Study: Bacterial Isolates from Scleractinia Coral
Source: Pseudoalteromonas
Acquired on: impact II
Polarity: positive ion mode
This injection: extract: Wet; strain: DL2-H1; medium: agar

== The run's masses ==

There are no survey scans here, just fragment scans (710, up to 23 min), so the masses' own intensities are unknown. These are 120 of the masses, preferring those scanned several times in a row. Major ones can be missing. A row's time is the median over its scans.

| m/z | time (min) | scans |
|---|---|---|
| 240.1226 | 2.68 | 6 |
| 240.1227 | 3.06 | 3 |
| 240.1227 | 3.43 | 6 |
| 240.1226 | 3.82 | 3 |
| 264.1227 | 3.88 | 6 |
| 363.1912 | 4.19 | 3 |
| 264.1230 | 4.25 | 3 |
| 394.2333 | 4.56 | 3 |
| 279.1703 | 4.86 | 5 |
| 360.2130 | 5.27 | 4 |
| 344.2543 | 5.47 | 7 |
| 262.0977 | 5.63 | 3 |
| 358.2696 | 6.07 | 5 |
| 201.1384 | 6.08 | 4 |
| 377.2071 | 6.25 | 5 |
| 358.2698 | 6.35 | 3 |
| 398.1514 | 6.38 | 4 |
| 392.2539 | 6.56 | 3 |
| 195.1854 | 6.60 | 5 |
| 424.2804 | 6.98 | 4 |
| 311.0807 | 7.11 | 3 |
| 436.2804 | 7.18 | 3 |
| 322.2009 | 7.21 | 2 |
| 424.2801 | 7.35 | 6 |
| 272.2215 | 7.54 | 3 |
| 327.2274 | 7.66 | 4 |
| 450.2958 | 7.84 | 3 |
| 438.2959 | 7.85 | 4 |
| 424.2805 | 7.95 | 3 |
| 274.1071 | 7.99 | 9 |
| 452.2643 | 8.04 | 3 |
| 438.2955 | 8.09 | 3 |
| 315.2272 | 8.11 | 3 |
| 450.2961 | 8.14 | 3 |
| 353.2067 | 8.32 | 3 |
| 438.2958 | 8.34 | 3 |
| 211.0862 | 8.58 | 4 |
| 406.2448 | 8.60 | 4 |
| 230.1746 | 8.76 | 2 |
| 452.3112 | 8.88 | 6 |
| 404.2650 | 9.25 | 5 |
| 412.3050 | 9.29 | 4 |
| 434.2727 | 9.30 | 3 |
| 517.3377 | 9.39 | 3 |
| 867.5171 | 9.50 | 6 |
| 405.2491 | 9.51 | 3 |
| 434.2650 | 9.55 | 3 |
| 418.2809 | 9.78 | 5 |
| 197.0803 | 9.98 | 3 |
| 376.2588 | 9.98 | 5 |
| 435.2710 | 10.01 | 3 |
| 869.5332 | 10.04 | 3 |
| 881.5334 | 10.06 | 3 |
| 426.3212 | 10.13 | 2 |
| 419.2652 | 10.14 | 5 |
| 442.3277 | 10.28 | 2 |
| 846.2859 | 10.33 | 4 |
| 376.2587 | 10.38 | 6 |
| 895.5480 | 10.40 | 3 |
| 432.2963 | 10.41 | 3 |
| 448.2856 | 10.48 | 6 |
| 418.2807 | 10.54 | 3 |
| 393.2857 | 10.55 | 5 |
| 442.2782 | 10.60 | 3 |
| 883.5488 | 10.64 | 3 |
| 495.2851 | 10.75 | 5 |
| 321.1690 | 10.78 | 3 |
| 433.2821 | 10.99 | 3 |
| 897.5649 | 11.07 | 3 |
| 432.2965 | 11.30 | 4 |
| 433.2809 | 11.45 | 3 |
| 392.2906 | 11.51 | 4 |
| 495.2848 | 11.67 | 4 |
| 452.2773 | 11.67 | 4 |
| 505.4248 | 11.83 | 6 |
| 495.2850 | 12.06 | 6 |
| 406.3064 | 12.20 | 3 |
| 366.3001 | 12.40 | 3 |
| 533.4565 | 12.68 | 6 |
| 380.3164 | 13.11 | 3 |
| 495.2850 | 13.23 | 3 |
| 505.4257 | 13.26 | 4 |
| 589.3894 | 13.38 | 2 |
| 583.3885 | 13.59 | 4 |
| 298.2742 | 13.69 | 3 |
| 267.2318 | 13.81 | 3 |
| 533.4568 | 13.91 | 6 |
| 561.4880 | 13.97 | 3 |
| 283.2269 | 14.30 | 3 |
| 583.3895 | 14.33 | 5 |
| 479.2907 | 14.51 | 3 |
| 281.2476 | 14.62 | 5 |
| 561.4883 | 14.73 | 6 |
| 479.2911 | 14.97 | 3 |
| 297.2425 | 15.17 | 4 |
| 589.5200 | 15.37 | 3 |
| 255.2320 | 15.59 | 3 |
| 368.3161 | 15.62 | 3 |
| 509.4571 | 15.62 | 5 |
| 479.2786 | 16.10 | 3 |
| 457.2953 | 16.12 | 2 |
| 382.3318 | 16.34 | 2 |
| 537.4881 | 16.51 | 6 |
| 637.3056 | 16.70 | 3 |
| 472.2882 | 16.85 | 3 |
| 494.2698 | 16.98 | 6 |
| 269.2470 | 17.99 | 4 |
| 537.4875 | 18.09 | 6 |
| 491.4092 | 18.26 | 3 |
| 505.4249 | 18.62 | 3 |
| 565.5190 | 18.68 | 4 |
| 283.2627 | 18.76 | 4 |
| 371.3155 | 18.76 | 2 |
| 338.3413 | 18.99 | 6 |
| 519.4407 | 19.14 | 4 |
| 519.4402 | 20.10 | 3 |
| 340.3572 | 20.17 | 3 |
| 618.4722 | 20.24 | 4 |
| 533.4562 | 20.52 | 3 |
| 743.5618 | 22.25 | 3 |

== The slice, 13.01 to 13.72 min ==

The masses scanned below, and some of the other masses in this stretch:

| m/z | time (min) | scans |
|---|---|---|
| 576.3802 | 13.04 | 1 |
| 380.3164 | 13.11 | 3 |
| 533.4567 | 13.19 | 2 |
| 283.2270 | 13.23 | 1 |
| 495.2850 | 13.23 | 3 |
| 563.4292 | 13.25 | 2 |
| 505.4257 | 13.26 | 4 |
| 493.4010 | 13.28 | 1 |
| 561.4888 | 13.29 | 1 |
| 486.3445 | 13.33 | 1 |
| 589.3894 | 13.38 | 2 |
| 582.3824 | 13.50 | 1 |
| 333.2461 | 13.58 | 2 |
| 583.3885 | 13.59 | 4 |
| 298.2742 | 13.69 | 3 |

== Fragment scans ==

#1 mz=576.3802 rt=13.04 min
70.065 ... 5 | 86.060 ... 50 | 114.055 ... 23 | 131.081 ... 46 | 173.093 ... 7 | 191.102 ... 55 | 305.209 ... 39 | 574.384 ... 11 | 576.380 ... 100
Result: Small ions: 131.081 C5H11N2O2+, 114.055 C5H8NO2+, 86.060 C4H8NO+, 70.065 C4H8N+. Ranked ion formulas (unconfirmed): C35H50N3O4+ 0.10.

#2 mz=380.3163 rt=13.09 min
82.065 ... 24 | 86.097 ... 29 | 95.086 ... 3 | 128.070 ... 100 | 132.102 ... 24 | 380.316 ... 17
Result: Ion C23H42NO3+, likely [M+H]+ of C23H41NO3; structure open. (p = 0.90).
Peaks: 380.316 C23H42NO3+ (precursor); 132.102 C6H14NO2+; 128.070 C6H10NO2+; 86.097 C5H12N+; 82.065 C5H8N+

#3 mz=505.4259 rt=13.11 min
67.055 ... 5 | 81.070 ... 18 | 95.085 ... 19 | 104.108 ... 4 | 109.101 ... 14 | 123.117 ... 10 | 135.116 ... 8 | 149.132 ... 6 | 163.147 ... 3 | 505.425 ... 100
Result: Composition C32H57O4+; not identified further. (p = 0.95).
Peaks: 505.425 C32H57O4+ (precursor); 163.147 C12H19+; 149.132 C11H17+; 135.116 C10H15+; 123.117 C9H15+; 109.101 C8H13+; 95.085 C7H11+; 81.070 C6H9+; 67.055 C5H7+

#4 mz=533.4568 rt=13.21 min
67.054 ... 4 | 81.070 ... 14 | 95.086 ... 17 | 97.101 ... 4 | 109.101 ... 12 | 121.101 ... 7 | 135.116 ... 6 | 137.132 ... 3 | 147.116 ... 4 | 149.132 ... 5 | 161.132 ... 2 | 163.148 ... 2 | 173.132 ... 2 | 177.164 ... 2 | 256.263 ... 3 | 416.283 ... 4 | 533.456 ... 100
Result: Ion formula probably C34H61O4+. (p = 0.61).
Peaks: 533.456 C34H61O4+ (precursor); 177.164 C13H21+; 173.132 C13H17+; 163.148 C12H19+; 161.132 C12H17+; 149.132 C11H17+; 147.116 C11H15+; 137.132 C10H17+; 135.116 C10H15+; 121.101 C9H13+; 109.101 C8H13+; 97.101 C7H13+; 95.086 C7H11+; 81.070 C6H9+; 67.054 C5H7+

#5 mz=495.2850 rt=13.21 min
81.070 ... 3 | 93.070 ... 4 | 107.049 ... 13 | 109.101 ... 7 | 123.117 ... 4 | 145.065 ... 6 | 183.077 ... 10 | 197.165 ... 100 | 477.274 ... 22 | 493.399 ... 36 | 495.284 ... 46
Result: Ion C29H39N2O5+, likely [M+H]+ of C29H38N2O5; structure open. (p = 0.96).
Candidates for C29H38N2O5 [M+H]+, with the chance of each: Ikarugamycin epoxide, CCC1C(C)CC2C3CC4C=CC(O)=C5C(=O)NC(CCCNC(=O)C=CCC4C3C3OC3C12)C5=O: 0.08; Xanthobaccin C, CCC1CC2CC3C4CC=CC(=O)NCCCC5NC(=O)C(=C5O)C(=O)C=CC4CC(=O)C3C2C1C: 0.04; none of these: 0.88
Peaks: 495.284 C29H39N2O5+ (precursor); 477.274 C29H37N2O4+ (H2O lost); 197.165 C11H21N2O+; 183.077 C8H11N2O3+; 145.065 C10H9O+; 109.101 C8H13+; 107.049 C7H7O+

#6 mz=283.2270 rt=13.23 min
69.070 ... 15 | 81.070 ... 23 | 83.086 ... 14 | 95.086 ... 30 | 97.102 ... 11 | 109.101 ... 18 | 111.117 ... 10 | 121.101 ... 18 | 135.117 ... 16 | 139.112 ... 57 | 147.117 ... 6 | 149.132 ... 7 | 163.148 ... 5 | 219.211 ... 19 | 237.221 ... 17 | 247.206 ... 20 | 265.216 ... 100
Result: Level 3: related to the [M+H-2H2O]+ ion of bempedoic acid, CC(C)(CCCCCC(O)CCCCCC(C)(C)C(=O)O)C(=O)O, with -C2H2 (-26.0157 Da). That gives C17H31O3+. Treat the relationship as a lead only.
Peaks: 265.216 C17H29O2+ (H2O lost); 247.206 C17H27O+ (2 H2O lost); 237.221 C16H29O+ (CH2O2 lost); 219.211 C16H27+ (CH2O2 + H2O lost); 163.148 C12H19+; 149.132 C11H17+; 147.117 C11H15+; 139.112 C9H15O+; 135.117 C10H15+; 121.101 C9H13+; 111.117 C8H15+; 109.101 C8H13+; 97.102 C7H13+; 95.086 C7H11+; 83.086 C6H11+; 81.070 C6H9+; 69.070 C5H9+

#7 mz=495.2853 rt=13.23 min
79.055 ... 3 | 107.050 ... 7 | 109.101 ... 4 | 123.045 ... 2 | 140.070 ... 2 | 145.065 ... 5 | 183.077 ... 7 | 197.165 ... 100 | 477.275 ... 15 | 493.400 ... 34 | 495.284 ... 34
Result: Ion C29H39N2O5+, likely [M+H]+ of C29H38N2O5; structure open. (p = 0.96).
Candidates for C29H38N2O5 [M+H]+, with the chance of each: Ikarugamycin epoxide, CCC1C(C)CC2C3CC4C=CC(O)=C5C(=O)NC(CCCNC(=O)C=CCC4C3C3OC3C12)C5=O: 0.08; Xanthobaccin C, CCC1CC2CC3C4CC=CC(=O)NCCCC5NC(=O)C(=C5O)C(=O)C=CC4CC(=O)C3C2C1C: 0.04; none of these: 0.88
Peaks: 495.284 C29H39N2O5+ (precursor); 477.275 C29H37N2O4+ (H2O lost); 197.165 C11H21N2O+; 183.077 C8H11N2O3+; 145.065 C10H9O+; 109.101 C8H13+; 107.050 C7H7O+

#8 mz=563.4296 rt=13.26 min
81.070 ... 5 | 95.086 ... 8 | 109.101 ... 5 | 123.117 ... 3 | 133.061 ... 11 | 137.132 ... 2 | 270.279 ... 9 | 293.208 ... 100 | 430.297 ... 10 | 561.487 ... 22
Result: Small ions: 95.086 C7H11+, 81.070 C6H9+.

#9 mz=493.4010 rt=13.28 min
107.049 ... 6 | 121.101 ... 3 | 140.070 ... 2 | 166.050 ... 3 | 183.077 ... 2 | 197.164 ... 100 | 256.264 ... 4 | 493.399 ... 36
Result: Ranked ion formulas (unconfirmed): C29H53N2O4+ 0.77. Top candidate: [M+H]+ of C29H52N2O4. Assuming C29H53N2O4+: fragment formulas: 197.164 C11H21N2O+, 107.049 C7H7O+.

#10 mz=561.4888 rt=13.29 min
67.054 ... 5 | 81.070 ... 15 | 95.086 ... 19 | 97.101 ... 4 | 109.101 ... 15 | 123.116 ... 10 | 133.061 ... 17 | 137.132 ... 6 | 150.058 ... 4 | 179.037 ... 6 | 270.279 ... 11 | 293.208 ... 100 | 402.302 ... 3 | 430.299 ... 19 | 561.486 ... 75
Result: Ion formula probably C36H65O4+. This spectrum alone may not be enough to confirm it. Some main peaks are unassigned, so the spectrum may be mixed.

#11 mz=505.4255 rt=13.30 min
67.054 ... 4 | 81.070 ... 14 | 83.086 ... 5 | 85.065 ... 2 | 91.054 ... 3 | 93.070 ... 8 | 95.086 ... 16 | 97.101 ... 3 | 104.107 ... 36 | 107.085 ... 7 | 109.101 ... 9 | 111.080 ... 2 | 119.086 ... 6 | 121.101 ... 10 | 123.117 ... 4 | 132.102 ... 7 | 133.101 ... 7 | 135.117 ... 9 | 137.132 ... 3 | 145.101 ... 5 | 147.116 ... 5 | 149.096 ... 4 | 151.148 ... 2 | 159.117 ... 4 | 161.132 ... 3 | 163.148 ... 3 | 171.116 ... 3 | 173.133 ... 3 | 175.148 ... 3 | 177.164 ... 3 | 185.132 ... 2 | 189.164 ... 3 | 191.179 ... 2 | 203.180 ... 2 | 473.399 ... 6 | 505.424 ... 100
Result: Ion formula probably C32H57O4+. (p = 0.74).
Peaks: 505.424 C32H57O4+ (precursor); 473.399 C31H53O3+ (CH4O lost); 203.180 C15H23+; 191.179 C14H23+; 189.164 C14H21+; 185.132 C14H17+; 177.164 C13H21+; 175.148 C13H19+; 173.133 C13H17+; 171.116 C13H15+; 163.148 C12H19+; 161.132 C12H17+; 159.117 C12H15+; 151.148 C11H19+; 149.096 C10H13O+; 147.116 C11H15+; 145.101 C11H13+; 137.132 C10H17+; 135.117 C10H15+; 133.101 C10H13+; 123.117 C9H15+; 121.101 C9H13+; 119.086 C9H11+; 111.080 C7H11O+; 109.101 C8H13+; 107.085 C8H11+; 97.101 C7H13+; 95.086 C7H11+; 93.070 C7H9+; 91.054 C7H7+; 85.065 C5H9O+; 83.086 C6H11+; 81.070 C6H9+; 67.054 C5H7+

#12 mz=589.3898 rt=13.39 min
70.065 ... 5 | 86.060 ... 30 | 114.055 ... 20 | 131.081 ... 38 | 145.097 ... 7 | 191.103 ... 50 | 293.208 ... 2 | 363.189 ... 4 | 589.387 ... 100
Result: Small ions: 131.081 C5H11N2O2+, 114.055 C5H8NO2+, 86.060 C4H8NO+, 70.065 C4H8N+.

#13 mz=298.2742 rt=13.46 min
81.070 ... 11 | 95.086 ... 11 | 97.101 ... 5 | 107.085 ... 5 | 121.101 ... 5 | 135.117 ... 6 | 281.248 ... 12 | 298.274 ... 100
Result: Composition C18H36NO2+; not identified further. (p = 1.00).
Peaks: 298.274 C18H36NO2+ (precursor); 281.248 C18H33O2+ (NH3 lost); 135.117 C10H15+; 121.101 C9H13+; 107.085 C8H11+; 97.101 C7H13+; 95.086 C7H11+; 81.070 C6H9+

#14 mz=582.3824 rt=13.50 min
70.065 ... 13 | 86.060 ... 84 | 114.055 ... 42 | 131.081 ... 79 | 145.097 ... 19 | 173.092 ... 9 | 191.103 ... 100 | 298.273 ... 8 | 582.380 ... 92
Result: Small ions: 145.097 C6H13N2O2+, 131.081 C5H11N2O2+, 114.055 C5H8NO2+, 86.060 C4H8NO+, 70.065 C4H8N+.

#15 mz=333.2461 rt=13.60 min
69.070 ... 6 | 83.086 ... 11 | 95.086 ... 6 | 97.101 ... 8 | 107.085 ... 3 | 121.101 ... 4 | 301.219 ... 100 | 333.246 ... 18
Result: Losses from the precursor: CH4O to 301.219. Ranked ion formulas (unconfirmed): C18H37O3S+ 0.84. Top candidate: [M+H]+ of C18H36O3S. Assuming C18H37O3S+: fragment formulas: 301.219 C17H33O2S+, 121.101 C9H13+, 97.101 C7H13+, 95.086 C7H11+, 83.086 C6H11+, 69.070 C5H9+.

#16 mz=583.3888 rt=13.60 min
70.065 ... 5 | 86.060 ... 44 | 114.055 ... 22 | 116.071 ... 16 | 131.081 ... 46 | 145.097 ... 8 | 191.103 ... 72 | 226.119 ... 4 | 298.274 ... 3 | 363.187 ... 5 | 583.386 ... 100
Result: Small ions: 131.081 C5H11N2O2+, 116.071 C5H10NO2+, 114.055 C5H8NO2+, 86.060 C4H8NO+, 70.065 C4H8N+.

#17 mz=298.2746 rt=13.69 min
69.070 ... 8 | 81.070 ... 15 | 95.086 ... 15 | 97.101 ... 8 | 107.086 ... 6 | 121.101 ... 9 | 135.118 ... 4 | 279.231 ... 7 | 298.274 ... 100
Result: Composition C18H36NO2+; not identified further. (p = 1.00).
Peaks: 298.274 C18H36NO2+ (precursor); 135.118 C10H15+; 121.101 C9H13+; 107.086 C8H11+; 97.101 C7H13+; 95.086 C7H11+; 81.070 C6H9+; 69.070 C5H9+

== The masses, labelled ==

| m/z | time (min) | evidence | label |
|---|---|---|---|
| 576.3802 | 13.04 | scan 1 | unknown |
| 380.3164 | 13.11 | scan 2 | probably C23H41NO3 [M+H]+ |
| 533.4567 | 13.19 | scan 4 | tentatively C34H61O4+ |
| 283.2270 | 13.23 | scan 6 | C17H31O3+ |
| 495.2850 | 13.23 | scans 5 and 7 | probably C29H38N2O5 [M+H]+ |
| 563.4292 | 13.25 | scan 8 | unknown |
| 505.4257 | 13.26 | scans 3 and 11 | C32H57O4+ |
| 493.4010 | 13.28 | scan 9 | unknown |
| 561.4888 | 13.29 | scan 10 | tentatively C36H65O4+ (the spectrum may be mixed) |
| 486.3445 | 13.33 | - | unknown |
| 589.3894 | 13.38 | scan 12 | unknown |
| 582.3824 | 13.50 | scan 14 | unknown |
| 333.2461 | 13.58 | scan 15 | unknown |
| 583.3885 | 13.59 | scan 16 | unknown |
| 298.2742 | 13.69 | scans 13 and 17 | C18H36NO2+ |